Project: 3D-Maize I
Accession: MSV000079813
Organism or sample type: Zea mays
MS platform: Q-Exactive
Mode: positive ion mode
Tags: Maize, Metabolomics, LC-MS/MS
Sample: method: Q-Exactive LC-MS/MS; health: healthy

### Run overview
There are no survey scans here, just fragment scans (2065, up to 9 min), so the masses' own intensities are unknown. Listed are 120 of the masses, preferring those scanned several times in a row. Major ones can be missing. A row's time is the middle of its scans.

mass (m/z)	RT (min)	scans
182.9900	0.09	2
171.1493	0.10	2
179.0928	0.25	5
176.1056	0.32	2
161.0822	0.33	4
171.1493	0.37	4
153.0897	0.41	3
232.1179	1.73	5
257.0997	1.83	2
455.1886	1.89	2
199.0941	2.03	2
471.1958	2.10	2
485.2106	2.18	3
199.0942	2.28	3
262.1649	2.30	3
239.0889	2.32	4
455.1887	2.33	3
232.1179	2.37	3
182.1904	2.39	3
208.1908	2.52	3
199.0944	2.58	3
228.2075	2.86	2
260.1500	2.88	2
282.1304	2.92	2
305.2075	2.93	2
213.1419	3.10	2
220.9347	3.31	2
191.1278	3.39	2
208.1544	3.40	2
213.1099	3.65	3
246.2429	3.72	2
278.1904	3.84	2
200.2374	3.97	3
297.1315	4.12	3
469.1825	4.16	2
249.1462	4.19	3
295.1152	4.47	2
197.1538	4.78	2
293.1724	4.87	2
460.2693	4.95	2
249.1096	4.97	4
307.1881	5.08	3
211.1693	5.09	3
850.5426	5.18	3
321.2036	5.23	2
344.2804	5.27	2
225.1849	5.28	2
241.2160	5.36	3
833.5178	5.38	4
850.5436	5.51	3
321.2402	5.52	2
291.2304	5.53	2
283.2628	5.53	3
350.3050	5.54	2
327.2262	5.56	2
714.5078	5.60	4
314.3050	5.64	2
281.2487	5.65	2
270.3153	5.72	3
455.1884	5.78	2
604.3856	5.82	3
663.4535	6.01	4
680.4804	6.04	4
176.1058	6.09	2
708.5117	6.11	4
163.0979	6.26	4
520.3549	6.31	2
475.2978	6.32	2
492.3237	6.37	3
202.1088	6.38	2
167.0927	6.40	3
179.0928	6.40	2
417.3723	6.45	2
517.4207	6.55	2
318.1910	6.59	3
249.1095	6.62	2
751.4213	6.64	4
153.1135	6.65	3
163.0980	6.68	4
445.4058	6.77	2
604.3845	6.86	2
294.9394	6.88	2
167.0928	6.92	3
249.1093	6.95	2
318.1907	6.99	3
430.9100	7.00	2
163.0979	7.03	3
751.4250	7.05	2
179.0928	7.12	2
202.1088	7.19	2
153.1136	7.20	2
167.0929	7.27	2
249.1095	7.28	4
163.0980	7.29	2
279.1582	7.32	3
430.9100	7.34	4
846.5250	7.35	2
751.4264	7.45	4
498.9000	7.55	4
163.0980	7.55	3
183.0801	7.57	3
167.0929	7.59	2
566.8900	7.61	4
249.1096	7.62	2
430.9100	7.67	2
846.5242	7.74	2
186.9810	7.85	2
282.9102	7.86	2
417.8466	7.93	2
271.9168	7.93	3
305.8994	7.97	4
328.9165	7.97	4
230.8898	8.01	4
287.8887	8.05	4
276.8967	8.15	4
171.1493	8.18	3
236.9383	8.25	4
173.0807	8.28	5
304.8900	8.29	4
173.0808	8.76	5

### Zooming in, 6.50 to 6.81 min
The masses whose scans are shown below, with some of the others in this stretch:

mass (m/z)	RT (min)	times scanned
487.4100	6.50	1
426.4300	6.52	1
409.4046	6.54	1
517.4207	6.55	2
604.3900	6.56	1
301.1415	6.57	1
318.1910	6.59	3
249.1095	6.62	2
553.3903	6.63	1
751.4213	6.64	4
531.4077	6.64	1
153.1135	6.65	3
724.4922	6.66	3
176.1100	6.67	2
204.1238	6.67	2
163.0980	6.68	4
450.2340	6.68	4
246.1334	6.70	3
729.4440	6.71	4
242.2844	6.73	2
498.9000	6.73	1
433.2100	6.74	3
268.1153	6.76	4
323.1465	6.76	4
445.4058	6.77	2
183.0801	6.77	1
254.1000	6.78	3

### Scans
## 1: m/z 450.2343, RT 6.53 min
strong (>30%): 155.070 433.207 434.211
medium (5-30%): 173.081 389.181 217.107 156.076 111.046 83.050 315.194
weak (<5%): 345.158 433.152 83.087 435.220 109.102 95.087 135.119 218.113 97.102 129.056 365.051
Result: [M+NH4]+ of C20H32O10, probably 1,4,7,14,17,20-hexaoxacyclohexacosane-8,13,21,26-tetrone, O=C1CCCCC(=O)OCCOCCOC(=O)CCCCC(=O)OCCOCCO1. Confidence 0.73. Class: Carboxylic acids and derivatives.
Ranked candidates for C20H32O10 [M+NH4]+:
- 1,4,7,14,17,20-hexaoxacyclohexacosane-8,13,21,26-tetrone, O=C1CCCCC(=O)OCCOCCOC(=O)CCCCC(=O)OCCOCCO1: 0.73
- not listed: 0.27
Fragment ions:
- 83.050: C5H7O+
- 155.070: C8H11O3+
- 173.081: C8H13O4+
- 389.181: C18H29O9+
- 433.207: C20H33O10+

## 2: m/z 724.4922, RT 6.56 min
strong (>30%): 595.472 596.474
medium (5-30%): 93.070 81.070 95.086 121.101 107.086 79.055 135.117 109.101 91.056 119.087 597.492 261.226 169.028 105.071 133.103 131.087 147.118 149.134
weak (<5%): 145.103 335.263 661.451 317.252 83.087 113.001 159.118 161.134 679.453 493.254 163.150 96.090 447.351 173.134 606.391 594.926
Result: Tentative composition C40H71NO8P+. Confidence 0.86.
Fragment ions:
- 79.055: C6H7+
- 81.070: C6H9+
- 93.070: C7H9+
- 95.086: C7H11+
- 107.086: C8H11+
- 109.101: C8H13+
- 121.101: C9H13+
- 133.103: C10H13+
- 135.117: C10H15+
- 147.118: C11H15+
- 597.492: C39H65O4+

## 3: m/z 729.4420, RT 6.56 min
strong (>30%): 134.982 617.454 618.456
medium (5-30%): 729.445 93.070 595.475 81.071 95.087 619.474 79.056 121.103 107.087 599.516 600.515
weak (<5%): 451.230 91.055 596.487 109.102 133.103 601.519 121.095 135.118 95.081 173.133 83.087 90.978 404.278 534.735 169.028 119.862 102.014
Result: Low-mass fragments fit 93.070 C7H9+, 81.071 C6H9+.

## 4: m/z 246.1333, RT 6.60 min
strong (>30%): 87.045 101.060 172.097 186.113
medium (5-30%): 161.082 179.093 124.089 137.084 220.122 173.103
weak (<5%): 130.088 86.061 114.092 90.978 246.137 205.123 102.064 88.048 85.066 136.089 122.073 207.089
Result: Ion C11H20NO5+, likely [M+H]+ of C11H19NO5; structure open. Confidence 0.90.
Ranked candidates for C11H19NO5 [M+H]+:
- CCC(=O)OCCN(CCOC(C)=O)C(C)=O (in silico): 0.14
- CCC(=O)N(CCOC(C)=O)CCOC(C)=O (in silico): 0.05
- not listed: 0.81
Fragment ions:
- 87.045: C4H7O2+
- 101.060: C5H9O2+
- 161.082: C7H13O4+
- 172.097: C8H14NO3+
- 179.093: C7H15O5+
- 186.113: C9H16NO3+
- 246.137: precursor

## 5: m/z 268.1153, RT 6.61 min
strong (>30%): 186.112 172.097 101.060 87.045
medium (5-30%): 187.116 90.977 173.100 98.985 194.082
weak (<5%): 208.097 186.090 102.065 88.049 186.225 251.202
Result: Ion C11H19NNaO5+, likely [M+Na]+ of C11H19NO5; structure open. Confidence 0.85. Class: Carboxylic acids and derivatives. Another ion of the same compound would help confirm this.
Fragment ions:
- 87.045: C4H7O2+
- 101.060: C5H9O2+
- 172.097: C8H14NO3+
- 186.112: C9H16NO3+
- 194.082: C10H12NO3+
- 208.097: C11H14NO3+

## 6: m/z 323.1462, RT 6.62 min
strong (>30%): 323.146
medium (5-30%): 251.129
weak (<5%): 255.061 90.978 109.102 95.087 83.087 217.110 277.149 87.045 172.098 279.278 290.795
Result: Tentative composition C15H24NaO6+. This scan alone may not settle the call. Confidence 0.77.
Fragment ions:
- 83.087: C6H11+
- 95.087: C7H11+
- 109.102: C8H13+
- 251.129: C14H19O4+
- 323.146: precursor

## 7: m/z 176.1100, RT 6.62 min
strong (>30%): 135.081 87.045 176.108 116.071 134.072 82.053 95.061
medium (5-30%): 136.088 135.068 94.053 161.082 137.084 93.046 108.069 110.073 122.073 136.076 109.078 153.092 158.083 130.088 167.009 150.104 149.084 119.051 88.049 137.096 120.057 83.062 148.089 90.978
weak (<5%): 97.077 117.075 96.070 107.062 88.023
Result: Tentative composition C11H14NO+.

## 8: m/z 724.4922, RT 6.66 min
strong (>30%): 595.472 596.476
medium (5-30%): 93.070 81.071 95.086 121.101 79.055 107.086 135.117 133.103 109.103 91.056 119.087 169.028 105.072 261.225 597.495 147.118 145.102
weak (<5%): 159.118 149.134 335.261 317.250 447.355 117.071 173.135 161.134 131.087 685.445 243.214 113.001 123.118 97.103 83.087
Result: Tentative composition C40H71NO8P+. Confidence 0.86.
Fragment ions:
- 79.055: C6H7+
- 81.071: C6H9+
- 93.070: C7H9+
- 95.086: C7H11+
- 107.086: C8H11+
- 121.101: C9H13+
- 135.117: C10H15+
- 145.102: C11H13+
- 147.118: C11H15+
- 159.118: C12H15+

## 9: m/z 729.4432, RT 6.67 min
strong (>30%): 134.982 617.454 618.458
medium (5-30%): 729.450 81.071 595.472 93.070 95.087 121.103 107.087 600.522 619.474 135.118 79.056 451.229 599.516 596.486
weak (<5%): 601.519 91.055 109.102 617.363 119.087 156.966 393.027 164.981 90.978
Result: [M+Na]+ of C40H67O8P; probably CCC=CCC=CCC=CCCCCCCCC(=O)OCC(COP(=O)(O)OC)OC(=O)CCCCCCCC=CCC=CCC=CCC or a near isomer. Confidence 0.86. Class: Glycerophospholipids. This scan alone may not settle the call.
Ranked candidates for C40H67O8P [M+Na]+:
- CCC=CCC=CCC=CCCCCCCCC(=O)OCC(COP(=O)(O)OC)OC(=O)CCCCCCCC=CCC=CCC=CCC: 0.42
- CCC=CCC=CCC=CCC=CCCCCCCC(=O)OC(COC(=O)CCCCCCCC=CCC=CCCC)COP(=O)(O)OC: 0.06
- not listed: 0.52
Fragment ions:
- 91.055: C7H7+
- 93.070: C7H9+
- 109.102: C8H13+
- 134.982: CH5NaO4P+
- 619.474: C39H64NaO4+
- 729.450: precursor

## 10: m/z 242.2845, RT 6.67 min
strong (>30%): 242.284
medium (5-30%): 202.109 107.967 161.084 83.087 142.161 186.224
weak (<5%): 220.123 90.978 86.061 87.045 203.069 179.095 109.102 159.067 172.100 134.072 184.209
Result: Tentative composition C16H36N+.

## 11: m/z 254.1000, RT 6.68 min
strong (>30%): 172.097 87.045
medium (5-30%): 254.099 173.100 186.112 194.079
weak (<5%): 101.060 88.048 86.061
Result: Tentatively 2-[acetyl(2-acetyloxyethyl)amino]ethyl acetate, CC(=O)OCCN(CCOC(C)=O)C(C)=O (C10H17NO5, [M+Na]+). Confidence 0.65. Class: Carboxylic acids and derivatives.
Ranked candidates for C10H17NO5 [M+Na]+:
- 2-[acetyl(2-acetyloxyethyl)amino]ethyl acetate, CC(=O)OCCN(CCOC(C)=O)C(C)=O: 0.65
- not listed: 0.35
Fragment ions:
- 87.045: C4H7O2+
- 101.060: C5H9O2+
- 172.097: C8H14NO3+
- 186.112: C9H16NO3+
- 194.079: C8H13NNaO3+
- 254.099: precursor

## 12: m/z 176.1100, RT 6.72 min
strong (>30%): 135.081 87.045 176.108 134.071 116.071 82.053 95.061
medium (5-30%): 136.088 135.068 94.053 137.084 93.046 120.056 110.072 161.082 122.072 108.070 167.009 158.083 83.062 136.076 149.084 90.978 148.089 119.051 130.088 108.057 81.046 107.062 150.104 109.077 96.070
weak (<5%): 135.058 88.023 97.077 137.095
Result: Tentative composition C11H14NO+.

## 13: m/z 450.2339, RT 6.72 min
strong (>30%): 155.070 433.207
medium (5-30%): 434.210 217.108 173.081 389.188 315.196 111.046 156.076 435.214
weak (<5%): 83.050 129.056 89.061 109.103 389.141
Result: Tentative composition C20H36NO10+. Another ion of the same compound would help confirm this. Confidence 0.76.
Fragment ions:
- 155.070: C8H11O3+
- 173.081: C8H13O4+
- 217.108: C10H17O5+
- 433.207: C20H33O10+

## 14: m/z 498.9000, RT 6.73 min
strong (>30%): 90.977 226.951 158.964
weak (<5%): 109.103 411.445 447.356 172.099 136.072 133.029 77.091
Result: Reads as salt cluster ion. Confidence 0.96.

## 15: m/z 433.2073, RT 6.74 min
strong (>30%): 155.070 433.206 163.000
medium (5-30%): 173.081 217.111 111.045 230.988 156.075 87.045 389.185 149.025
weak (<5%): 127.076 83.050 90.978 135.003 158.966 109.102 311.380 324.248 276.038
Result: Tentatively 1,4,7,14,17,20-hexaoxacyclohexacosane-8,13,21,26-tetrone, O=C1CCCCC(=O)OCCOCCOC(=O)CCCCC(=O)OCCOCCO1 (C20H32O10, [M+H]+). Confidence 0.61. Class: Carboxylic acids and derivatives. This scan alone may not settle the call.
Ranked candidates for C20H32O10 [M+H]+:
- 1,4,7,14,17,20-hexaoxacyclohexacosane-8,13,21,26-tetrone, O=C1CCCCC(=O)OCCOCCOC(=O)CCCCC(=O)OCCOCCO1: 0.61
- not listed: 0.39
Fragment ions:
- 87.045: C4H7O2+
- 111.045: C6H7O2+
- 127.076: C7H11O2+
- 149.025: C8H5O3+
- 155.070: C8H11O3+
- 173.081: C8H13O4+
- 433.206: precursor

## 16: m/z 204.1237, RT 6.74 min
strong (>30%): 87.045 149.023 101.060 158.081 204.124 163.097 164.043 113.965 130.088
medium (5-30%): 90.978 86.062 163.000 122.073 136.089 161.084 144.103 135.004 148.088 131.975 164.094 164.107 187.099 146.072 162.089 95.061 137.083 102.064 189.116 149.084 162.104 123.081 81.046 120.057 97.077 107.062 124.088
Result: Tentative composition C9H18NO4+.

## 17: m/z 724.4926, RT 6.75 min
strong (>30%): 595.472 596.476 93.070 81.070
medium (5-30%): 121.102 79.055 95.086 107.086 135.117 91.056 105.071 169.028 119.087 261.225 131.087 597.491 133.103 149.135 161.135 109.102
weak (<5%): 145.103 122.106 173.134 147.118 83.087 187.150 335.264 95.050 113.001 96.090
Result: Tentative composition C40H71NO8P+. Confidence 0.86.
Fragment ions:
- 79.055: C6H7+
- 81.070: C6H9+
- 93.070: C7H9+
- 95.086: C7H11+
- 107.086: C8H11+
- 109.102: C8H13+
- 121.102: C9H13+
- 133.103: C10H13+
- 135.117: C10H15+
- 597.491: C39H65O4+

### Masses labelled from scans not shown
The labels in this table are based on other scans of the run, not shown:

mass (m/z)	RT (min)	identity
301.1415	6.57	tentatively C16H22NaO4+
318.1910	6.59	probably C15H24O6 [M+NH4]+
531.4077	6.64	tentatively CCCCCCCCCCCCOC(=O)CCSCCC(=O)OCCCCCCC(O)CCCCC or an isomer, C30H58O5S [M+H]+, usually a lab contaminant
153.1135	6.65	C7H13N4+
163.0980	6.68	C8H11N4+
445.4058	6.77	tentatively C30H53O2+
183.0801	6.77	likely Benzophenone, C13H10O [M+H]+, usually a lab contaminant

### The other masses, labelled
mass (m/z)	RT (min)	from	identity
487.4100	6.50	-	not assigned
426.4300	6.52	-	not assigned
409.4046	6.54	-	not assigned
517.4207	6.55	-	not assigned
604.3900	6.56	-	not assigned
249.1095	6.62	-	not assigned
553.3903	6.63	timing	probably [M+Na]+ of the molecule that gives 531.4077 (tentatively CCCCCCCCCCCCOC(=O)CCSCCC(=O)OCCCCCCC(O)CCCCC or an isomer), usually a lab contaminant
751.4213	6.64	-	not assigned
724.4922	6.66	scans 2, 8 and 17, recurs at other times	tentatively C40H71NO8P+ (perhaps background, or a peak's tail)
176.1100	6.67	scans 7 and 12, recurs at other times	tentatively C11H14NO+ (perhaps background, or a peak's tail)
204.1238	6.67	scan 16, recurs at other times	tentatively C9H18NO4+ (perhaps background, or a peak's tail)
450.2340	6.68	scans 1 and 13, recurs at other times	likely 1,4,7,14,17,20-hexaoxacyclohexacosane-8,13,21,26-tetrone, C20H32O10 [M+NH4]+, usually a lab contaminant (perhaps background, or a peak's tail)
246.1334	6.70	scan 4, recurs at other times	probably C11H19NO5 [M+H]+ (perhaps background, or a peak's tail)
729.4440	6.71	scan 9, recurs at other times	likely CCC=CCC=CCC=CCCCCCCCC(=O)OCC(COP(=O)(O)OC)OC(=O)CCCCCCCC=CCC=CCC=CCC or an isomer, C40H67O8P [M+Na]+ (perhaps background, or a peak's tail)
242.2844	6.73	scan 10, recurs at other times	tentatively C16H36N+ (perhaps background, or a peak's tail)
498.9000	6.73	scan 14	probably a salt cluster ion
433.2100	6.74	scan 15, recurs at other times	tentatively 1,4,7,14,17,20-hexaoxacyclohexacosane-8,13,21,26-tetrone, C20H32O10 [M+H]+, usually a lab contaminant (perhaps background, or a peak's tail)
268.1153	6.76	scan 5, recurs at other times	probably C11H19NO5 [M+Na]+ (perhaps background, or a peak's tail)
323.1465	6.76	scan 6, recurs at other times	tentatively C15H24NaO6+ (perhaps background, or a peak's tail)
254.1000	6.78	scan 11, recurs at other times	tentatively 2-[acetyl(2-acetyloxyethyl)amino]ethyl acetate, C10H17NO5 [M+Na]+, usually a lab contaminant (perhaps background, or a peak's tail)

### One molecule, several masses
- At 6.64 min, 2 masses probably come from one molecule, tentatively CCCCCCCCCCCCOC(=O)CCSCCC(=O)OCCCCCCC(O)CCCCC or an isomer (C30H58O5S), usually a lab contaminant: 531.4077 [M+H]+ and 553.3903 [M+Na]+.